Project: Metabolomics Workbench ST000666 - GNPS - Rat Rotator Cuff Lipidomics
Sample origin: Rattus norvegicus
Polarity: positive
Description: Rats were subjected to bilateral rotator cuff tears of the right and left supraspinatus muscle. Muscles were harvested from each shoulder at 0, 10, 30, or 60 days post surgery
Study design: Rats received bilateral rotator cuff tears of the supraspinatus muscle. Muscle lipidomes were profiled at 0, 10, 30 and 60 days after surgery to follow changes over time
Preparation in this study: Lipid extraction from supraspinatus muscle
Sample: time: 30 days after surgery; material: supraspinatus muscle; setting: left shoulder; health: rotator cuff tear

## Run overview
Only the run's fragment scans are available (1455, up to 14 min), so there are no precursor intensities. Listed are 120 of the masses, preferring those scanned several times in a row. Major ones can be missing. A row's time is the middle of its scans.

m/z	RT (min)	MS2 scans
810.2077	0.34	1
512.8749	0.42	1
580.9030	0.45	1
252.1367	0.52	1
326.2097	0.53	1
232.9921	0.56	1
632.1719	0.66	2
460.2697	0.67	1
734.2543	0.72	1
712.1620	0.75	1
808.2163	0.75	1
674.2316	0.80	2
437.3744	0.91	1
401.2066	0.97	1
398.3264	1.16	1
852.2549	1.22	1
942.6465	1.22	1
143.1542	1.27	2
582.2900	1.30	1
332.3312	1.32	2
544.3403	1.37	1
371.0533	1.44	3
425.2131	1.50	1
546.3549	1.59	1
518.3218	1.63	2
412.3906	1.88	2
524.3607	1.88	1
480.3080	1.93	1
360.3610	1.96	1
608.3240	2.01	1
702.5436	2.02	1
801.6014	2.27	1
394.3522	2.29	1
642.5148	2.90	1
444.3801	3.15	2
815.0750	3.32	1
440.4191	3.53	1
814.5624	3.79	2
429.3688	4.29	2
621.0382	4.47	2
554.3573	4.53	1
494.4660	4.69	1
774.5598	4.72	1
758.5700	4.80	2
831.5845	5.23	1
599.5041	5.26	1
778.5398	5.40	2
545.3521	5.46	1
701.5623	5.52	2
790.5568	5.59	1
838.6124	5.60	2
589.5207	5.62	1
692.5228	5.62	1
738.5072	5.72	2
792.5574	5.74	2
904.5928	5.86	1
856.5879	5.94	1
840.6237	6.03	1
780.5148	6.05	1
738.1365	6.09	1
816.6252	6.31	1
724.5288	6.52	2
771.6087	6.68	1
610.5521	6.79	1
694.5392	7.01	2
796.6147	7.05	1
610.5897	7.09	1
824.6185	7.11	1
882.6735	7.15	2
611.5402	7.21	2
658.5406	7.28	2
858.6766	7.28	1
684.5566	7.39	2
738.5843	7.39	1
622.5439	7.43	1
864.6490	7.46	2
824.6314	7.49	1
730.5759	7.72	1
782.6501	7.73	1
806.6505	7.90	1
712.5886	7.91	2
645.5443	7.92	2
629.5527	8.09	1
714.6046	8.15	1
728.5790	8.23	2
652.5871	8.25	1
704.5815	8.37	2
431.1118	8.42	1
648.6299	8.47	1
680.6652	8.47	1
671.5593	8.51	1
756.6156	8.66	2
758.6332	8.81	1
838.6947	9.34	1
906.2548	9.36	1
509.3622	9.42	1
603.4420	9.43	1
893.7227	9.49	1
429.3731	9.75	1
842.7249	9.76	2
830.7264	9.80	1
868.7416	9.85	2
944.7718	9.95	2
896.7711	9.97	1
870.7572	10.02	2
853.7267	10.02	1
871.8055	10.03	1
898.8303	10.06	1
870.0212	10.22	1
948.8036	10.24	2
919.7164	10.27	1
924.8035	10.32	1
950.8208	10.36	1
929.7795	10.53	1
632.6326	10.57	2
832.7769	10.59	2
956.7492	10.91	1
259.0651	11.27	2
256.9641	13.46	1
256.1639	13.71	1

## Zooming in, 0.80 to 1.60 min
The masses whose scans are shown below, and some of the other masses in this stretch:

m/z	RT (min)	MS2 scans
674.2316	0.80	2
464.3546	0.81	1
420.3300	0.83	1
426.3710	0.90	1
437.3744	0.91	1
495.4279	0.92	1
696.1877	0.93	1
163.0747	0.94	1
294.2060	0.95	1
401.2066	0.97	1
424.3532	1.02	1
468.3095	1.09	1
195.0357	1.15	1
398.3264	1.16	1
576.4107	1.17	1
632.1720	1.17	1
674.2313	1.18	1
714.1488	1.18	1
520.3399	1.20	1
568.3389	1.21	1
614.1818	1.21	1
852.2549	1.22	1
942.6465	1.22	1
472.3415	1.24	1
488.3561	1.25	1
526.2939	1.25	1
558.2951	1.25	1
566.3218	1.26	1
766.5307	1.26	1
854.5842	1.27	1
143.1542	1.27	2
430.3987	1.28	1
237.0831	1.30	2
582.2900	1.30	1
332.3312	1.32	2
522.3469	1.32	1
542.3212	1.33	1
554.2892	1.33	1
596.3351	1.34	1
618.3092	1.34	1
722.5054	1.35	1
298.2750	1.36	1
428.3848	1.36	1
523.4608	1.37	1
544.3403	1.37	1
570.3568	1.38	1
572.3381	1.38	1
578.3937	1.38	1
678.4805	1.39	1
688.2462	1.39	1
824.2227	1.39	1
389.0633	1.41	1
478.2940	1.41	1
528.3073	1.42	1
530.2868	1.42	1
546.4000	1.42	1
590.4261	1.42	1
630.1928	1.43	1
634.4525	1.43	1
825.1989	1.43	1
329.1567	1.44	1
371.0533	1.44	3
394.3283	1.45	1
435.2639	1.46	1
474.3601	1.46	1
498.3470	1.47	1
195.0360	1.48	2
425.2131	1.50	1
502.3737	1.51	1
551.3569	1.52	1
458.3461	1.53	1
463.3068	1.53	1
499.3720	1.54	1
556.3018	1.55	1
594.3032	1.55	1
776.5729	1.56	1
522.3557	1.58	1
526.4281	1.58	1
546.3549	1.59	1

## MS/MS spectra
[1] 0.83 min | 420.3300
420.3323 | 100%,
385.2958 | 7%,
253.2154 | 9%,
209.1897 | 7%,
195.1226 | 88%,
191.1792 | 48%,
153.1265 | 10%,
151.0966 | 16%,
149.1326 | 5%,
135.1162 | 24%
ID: Likely formula C22H42O6 ([M+NH4]+, ion C22H46NO6+). (p = 0.81).
Fragment ions: 135.1162 = C10H15+; 149.1326 = C11H17+; 151.0966 = C6H15O4+; 191.1792 = C14H23+; 195.1226 = C8H19O5+; 209.1897 = C14H25O+; 385.2958 = C22H41O5+ loss of H2O + NH3; 420.3323 = C22H46NO6+ (precursor)

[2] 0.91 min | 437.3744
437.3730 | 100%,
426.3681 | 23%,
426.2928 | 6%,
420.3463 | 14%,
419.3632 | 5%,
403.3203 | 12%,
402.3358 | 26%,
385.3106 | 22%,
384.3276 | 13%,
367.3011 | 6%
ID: Losses from the precursor: NH3 to 420.3463, H2O to 419.3632, H2O + NH3 to 402.3358.

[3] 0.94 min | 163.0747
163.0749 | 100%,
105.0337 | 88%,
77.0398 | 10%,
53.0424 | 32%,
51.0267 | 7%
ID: Ion formula C10H11O2+; adduct and structure open. Possibly formed in the source. (p = 0.93).
Fragment ions: 105.0337 = C7H5O+ loss of C3H6O; 163.0749 = C10H11O2+ (precursor)

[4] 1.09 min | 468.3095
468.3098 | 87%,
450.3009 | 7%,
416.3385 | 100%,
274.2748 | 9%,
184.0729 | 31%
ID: [M+H]+ of LPC 14:0, C22H46NO7P (rule-based lipid annotation).
Fragment ions: 184.0729 = C5H15NO4P+; 274.2748 = C16H36NO2+; 450.3009 = C22H45NO6P+ loss of H2O; 468.3098 = C22H47NO7P+ (precursor)

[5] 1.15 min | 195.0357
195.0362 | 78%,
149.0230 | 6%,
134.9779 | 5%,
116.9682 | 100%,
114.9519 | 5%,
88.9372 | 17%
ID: Reads as inorganic or metal-containing ion. (p = 0.80)

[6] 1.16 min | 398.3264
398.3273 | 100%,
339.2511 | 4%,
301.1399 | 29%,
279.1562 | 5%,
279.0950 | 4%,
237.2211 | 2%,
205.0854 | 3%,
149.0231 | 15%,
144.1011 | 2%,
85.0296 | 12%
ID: [M+H]+ of CAR 16:1, C23H43NO4 (rule-based lipid annotation). The chain is known only by its carbons and double bonds.
Fragment ions: 144.1011 = C7H14NO2+; 237.2211 = C16H29O+; 398.3273 = C23H44NO4+ (precursor)

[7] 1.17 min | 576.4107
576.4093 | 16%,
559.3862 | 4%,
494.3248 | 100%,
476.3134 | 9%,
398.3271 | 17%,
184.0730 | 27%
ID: No annotation.

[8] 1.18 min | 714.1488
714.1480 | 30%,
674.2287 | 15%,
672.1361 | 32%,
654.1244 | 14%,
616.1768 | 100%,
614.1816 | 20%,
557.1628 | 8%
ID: Losses from the precursor: C2H2O to 672.1361, C2H4O2 to 654.1244.

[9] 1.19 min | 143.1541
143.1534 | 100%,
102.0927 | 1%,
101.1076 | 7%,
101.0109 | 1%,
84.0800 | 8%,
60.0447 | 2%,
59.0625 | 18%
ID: Likely formula C8H18N2 ([M+H]+, ion C8H19N2+).

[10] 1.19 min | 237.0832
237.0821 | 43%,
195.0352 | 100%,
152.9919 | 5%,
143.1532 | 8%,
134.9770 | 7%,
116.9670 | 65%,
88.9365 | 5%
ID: Reads as inorganic or metal-containing ion. (p = 0.93)

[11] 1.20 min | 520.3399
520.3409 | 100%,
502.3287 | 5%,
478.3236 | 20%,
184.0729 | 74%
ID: Likely formula C26H50NO7P ([M+H]+, ion C26H51NO7P+). (p = 0.82). Class: Glycerophospholipids.
Fragment ions: 184.0729 = C5H15NO4P+; 502.3287 = C26H49NO6P+ loss of H2O; 520.3409 = C26H51NO7P+ (precursor)

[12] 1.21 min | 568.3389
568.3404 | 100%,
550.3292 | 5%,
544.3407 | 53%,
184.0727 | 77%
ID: A weak lead: LPC 22:6, C30H50NO7P, [M+H]+. (p = 0.52).
Fragment ions: 184.0727 = C5H15NO4P+; 550.3292 = C30H49NO6P+ loss of H2O; 568.3404 = C30H51NO7P+ (precursor)

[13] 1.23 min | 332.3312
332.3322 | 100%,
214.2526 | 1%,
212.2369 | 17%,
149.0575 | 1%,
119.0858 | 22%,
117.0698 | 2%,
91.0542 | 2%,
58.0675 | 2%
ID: [M]+ of C23H42N; probably dodecyl-[(4-ethylphenyl)methyl]-dimethylazanium, CCCCCCCCCCCC[N+](C)(C)Cc1ccc(CC)cc1 or a near isomer. (p = 0.71). Class: Benzene and substituted derivatives.
Fragment ions: 91.0542 = C7H7+; 117.0698 = C9H9+; 119.0858 = C9H11+; 212.2369 = C14H30N+; 214.2526 = C14H32N+; 332.3322 = C23H42N+ (precursor)

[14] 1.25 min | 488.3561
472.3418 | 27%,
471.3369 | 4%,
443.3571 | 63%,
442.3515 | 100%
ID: Losses from the precursor: CH2O2 to 442.3515. Candidate ion formulas, none certain: C30H50NO2S+, score 0.65. The first would be C30H49NO2S as [M+H]+.

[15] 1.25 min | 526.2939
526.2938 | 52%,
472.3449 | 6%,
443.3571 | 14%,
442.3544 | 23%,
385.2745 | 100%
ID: lysophosphatidylethanolamine; LPE 22:6; C27H44NO7P; [M+H]+.
Fragment ions: 385.2745 = C25H37O3+; 526.2938 = C27H45NO7P+ (precursor)

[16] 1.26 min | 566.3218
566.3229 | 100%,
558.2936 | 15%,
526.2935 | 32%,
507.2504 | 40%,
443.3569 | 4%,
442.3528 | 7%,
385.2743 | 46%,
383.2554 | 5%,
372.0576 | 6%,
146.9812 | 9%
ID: Likely formula C28H50NO7P ([M+Na]+, ion C28H50NNaO7P+). (p = 0.91). Class: Glycerophospholipids.
Fragment ions: 146.9812 = C2H5NaO4P+; 385.2743 = C25H37O3+; 507.2504 = C25H41NaO7P+ loss of C3H9N; 566.3229 = C28H50NNaO7P+ (precursor)

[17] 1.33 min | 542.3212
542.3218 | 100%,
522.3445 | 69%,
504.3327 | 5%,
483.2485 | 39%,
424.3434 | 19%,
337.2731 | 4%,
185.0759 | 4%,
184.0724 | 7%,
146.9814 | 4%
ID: Ion formula C26H50NNaO7P+; adduct and structure open.

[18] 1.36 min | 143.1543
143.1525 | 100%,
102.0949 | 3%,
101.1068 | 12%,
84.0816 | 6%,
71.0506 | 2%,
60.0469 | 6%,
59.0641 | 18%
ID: Losses from the precursor: C3H6 to 101.1068, C3H9N to 84.0816. Small ions: 101.1068 C5H13N2+, 84.0816 C5H10N+. Possible markers: 84.0816 (lysine or pipecolate immonium).

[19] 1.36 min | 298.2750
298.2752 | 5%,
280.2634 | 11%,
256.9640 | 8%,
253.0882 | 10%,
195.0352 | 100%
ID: Ion formula C18H36NO2+; adduct and structure open. Much of the strong signal is not assigned to this ion.

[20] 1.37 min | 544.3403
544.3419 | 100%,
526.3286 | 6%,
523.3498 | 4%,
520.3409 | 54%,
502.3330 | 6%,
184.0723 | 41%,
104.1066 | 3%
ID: lysophosphatidylcholine; LPC 20:4; C28H50NO7P; [M+H]+. Double-bond position and branching are not determined.
Fragment ions: 104.1066 = C5H14NO+; 526.3286 = C28H49NO6P+ loss of H2O; 544.3419 = C28H51NO7P+ (precursor)

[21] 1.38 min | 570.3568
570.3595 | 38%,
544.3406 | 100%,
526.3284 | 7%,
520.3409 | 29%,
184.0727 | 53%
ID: Ion formula probably C30H53NO7P+. (p = 0.74). Class: Glycerophospholipids.
Fragment ions: 184.0727 = C5H15NO4P+; 520.3409 = C26H51NO7P+ loss of C4H2; 526.3284 = C28H49NO6P+ loss of C2H4O; 544.3406 = C28H51NO7P+ loss of C2H2; 570.3595 = C30H53NO7P+ (precursor)

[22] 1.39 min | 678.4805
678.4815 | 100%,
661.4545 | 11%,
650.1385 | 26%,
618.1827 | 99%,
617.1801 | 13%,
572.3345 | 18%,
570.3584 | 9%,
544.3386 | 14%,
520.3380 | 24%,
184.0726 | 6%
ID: Ion formula probably C35H68NO11+. The call may need more than this one scan. Much of the strong signal is not assigned to this ion.

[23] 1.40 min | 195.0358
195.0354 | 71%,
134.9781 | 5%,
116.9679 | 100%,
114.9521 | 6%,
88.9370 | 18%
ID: Reads as inorganic or metal-containing ion. (p = 0.80)

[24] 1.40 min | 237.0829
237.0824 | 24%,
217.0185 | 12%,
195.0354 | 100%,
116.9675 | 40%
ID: Reads as inorganic or metal-containing ion. (p = 0.93)

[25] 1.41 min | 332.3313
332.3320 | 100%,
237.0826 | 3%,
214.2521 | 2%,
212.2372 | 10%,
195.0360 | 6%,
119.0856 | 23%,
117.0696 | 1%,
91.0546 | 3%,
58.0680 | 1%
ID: Ion formula C23H42N+; adduct and structure open. (p = 1.00). Class: Benzene and substituted derivatives. Possibly formed in the source.
Fragment ions: 91.0546 = C7H7+; 117.0696 = C9H9+; 119.0856 = C9H11+; 212.2372 = C14H30N+; 214.2521 = C14H32N+; 332.3320 = C23H42N+ (precursor)

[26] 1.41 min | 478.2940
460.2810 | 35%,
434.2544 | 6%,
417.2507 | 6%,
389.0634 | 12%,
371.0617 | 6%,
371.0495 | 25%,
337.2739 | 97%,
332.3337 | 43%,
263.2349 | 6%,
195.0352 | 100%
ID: Fragments are those of a lysophosphatidylethanolamine. Mass fits LPE 18:2, C23H44NO7P, as [M+H]+. Double-bond position and branching are not determined.
Fragment ions: 337.2739 = C21H37O3+; 460.2810 = C23H43NO6P+ loss of H2O

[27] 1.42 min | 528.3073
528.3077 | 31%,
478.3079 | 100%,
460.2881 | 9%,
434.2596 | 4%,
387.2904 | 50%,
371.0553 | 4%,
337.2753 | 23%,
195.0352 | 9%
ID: Fragments are those of a lysophosphatidylethanolamine. Mass fits LPE 22:5, C27H46NO7P, as [M+H]+.
Fragment ions: 337.2753 = C21H37O3+; 387.2904 = C25H39O3+; 528.3077 = C27H47NO7P+ (precursor)

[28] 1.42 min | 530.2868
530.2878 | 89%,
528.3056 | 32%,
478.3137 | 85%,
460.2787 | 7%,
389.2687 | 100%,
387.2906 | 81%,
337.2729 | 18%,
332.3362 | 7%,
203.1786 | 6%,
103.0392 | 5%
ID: Losses from the precursor: C2H8NO4P to 389.2687. Small ions: 103.0392 C4H7O3+.

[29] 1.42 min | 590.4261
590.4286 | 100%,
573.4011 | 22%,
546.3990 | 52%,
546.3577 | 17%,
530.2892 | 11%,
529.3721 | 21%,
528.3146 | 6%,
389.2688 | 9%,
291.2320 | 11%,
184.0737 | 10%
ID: Ion formula probably C31H60NO9+. (p = 0.78).
Fragment ions: 291.2320 = C19H31O2+; 529.3721 = C29H53O8+ loss of C2H7NO; 546.3990 = C29H56NO8+ loss of C2H4O; 573.4011 = C31H57O9+ loss of NH3; 590.4286 = C31H60NO9+ (precursor)

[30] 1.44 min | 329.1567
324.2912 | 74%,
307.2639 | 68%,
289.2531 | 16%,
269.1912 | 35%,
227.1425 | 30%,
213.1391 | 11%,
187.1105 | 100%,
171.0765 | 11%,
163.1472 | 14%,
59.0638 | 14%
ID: Small ions: 171.0765 C7H11N2O3+.

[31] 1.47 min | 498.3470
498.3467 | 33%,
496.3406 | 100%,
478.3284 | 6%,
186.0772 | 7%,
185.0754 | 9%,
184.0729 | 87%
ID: Ion formula probably C24H51NO7P+. (p = 0.85) Class: Glycerophospholipids. The selected precursor is its M+2 isotope peak.

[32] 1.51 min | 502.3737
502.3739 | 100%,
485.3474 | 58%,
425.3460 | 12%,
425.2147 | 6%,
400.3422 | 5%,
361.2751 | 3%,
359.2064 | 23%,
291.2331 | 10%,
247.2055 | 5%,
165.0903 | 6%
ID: Losses from the precursor: NH3 to 485.3474.

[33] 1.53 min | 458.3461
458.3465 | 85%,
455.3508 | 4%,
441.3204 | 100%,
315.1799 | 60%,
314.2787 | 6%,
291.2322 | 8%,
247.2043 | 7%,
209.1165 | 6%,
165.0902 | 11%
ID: Likely formula C25H44O6 ([M+NH4]+, ion C25H48NO6+). (p = 0.99). Class: Benzene and substituted derivatives.
Structure candidates for C25H44O6 [M+NH4]+, most likely first: CCCCCCC(C)(C)c1ccc(OCCOCCOCCOCCOCCO)cc1 50%; CCCCCCCCCc1ccc(OCCOCCOCCOCCOCCO)cc1 6%; CCC(C)CCC(CC)c1ccc(OCCOCCOCCOCCOCCO)cc1 4%; CCCCCC(C)(CC)c1ccc(OCCOCCOCCOCCOCCO)cc1 4%; not listed 36%
Fragment ions: 209.1165 = C12H17O3+; 315.1799 = C16H27O6+; 441.3204 = C25H45O6+ loss of NH3; 458.3465 = C25H48NO6+ (precursor)

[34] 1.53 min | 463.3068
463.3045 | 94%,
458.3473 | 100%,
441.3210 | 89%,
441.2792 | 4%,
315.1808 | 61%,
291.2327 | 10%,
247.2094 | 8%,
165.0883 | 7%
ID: Ion formula probably C25H44NaO6+. Another ion of the same compound would help confirm this. Much of the strong signal is not assigned to this ion.

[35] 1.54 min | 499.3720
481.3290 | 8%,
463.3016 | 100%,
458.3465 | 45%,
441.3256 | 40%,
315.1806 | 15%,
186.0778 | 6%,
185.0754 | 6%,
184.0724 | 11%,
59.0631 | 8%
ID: Ion formula probably C27H51N2O6+. Another ion of the same compound would help confirm this. Much of the strong signal is not assigned to this ion.

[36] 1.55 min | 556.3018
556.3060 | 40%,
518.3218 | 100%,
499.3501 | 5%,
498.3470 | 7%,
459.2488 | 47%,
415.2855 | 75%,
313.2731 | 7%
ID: Ion formula probably C28H47NO8P+. A better scan would help confirm this. (p = 0.53).
Fragment ions: 313.2731 = C19H37O3+; 415.2855 = C26H39O4+; 459.2488 = C23H40O7P+ loss of C5H7NO; 556.3060 = C28H47NO8P+ (precursor)

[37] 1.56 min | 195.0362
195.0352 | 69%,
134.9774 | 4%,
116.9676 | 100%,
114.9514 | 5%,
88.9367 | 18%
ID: Reads as inorganic or metal-containing ion. A better scan would help confirm this. (p = 0.78)

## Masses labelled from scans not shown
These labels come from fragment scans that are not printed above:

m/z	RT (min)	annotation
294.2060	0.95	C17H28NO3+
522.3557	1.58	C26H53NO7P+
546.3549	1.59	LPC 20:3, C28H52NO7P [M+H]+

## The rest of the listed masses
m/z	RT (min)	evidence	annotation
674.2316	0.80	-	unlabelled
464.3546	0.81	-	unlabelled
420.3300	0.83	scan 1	probably C22H42O6 [M+NH4]+
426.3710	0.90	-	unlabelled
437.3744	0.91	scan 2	unlabelled
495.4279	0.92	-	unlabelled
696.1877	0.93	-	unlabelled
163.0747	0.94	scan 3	probably C10H11O2+
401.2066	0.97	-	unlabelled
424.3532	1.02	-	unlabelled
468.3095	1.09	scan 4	LPC 14:0, C22H46NO7P [M+H]+
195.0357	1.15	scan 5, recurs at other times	probably an inorganic or metal-containing ion (perhaps background, or a peak's tail)
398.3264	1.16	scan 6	CAR 16:1, C23H43NO4 [M+H]+
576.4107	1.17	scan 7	unlabelled
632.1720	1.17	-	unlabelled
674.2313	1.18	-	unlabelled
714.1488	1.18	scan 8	unlabelled
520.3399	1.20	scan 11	probably C26H50NO7P [M+H]+
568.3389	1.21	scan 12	tentatively LPC 22:6, C30H50NO7P [M+H]+
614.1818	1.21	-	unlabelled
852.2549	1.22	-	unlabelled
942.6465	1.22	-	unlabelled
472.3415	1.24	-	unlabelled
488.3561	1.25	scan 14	unlabelled
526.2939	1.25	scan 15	LPE 22:6, C27H44NO7P [M+H]+
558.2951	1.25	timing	probably [M+K]+ of the molecule that gives 520.3399 (C26H50NO7P)
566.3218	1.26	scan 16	probably C28H50NO7P [M+Na]+
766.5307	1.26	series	likely a PEG-type polymer or detergent, one of a series 44.026 Da apart in neutral mass
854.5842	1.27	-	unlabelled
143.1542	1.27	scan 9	probably C8H18N2 [M+H]+
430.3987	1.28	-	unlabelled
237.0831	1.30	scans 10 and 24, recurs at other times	probably an inorganic or metal-containing ion (perhaps background, or a peak's tail)
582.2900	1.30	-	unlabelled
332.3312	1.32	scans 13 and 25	likely dodecyl-[(4-ethylphenyl)methyl]-dimethylazanium or an isomer, C23H42N [M]+, usually a lab contaminant
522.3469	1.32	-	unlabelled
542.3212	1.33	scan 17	probably C26H50NNaO7P+
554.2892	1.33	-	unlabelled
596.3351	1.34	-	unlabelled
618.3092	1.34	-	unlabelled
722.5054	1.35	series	likely a PEG-type polymer or detergent, one of a series 44.026 Da apart in neutral mass
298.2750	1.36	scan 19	probably C18H36NO2+ (the spectrum may be mixed)
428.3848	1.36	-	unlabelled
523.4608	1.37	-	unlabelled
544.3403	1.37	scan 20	LPC 20:4, C28H50NO7P [M+H]+
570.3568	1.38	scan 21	tentatively C30H53NO7P+
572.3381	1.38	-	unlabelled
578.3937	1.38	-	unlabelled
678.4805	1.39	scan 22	tentatively C35H68NO11+ (the spectrum may be mixed), in a PEG-type series, so probably a contaminant
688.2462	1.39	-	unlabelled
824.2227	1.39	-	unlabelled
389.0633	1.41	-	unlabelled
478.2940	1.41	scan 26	LPE 18:2, C23H44NO7P [M+H]+
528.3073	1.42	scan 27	LPE 22:5, C27H46NO7P [M+H]+
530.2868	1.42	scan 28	unlabelled
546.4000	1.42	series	likely a PEG-type polymer or detergent, one of a series 44.026 Da apart in neutral mass
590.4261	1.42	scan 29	tentatively C31H60NO9+, in a PEG-type series, so probably a contaminant
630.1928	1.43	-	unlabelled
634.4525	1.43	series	likely a PEG-type polymer or detergent, one of a series 44.026 Da apart in neutral mass
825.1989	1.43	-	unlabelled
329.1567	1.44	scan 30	unlabelled
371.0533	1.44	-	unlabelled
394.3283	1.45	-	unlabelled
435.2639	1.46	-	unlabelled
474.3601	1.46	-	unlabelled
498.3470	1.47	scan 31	perhaps an isotope peak of C24H51NO7P+
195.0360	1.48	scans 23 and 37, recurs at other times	probably an inorganic or metal-containing ion (perhaps background, or a peak's tail)
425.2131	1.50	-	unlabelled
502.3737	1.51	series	likely a PEG-type polymer or detergent, one of a series 44.026 Da apart in neutral mass
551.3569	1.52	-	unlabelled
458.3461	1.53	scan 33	probably C25H44O6 [M+NH4]+, in a PEG-type series, so probably a contaminant
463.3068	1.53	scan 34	tentatively C25H44NaO6+ (the spectrum may be mixed)
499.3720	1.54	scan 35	tentatively C27H51N2O6+ (the spectrum may be mixed)
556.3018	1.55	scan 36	tentatively C28H47NO8P+
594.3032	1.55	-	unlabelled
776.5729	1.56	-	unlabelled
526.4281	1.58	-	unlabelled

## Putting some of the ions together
- At 1.20 min, 2 masses probably come from one molecule, C26H50NO7P: 520.3399 [M+H]+ and 558.2951 [M+K]+.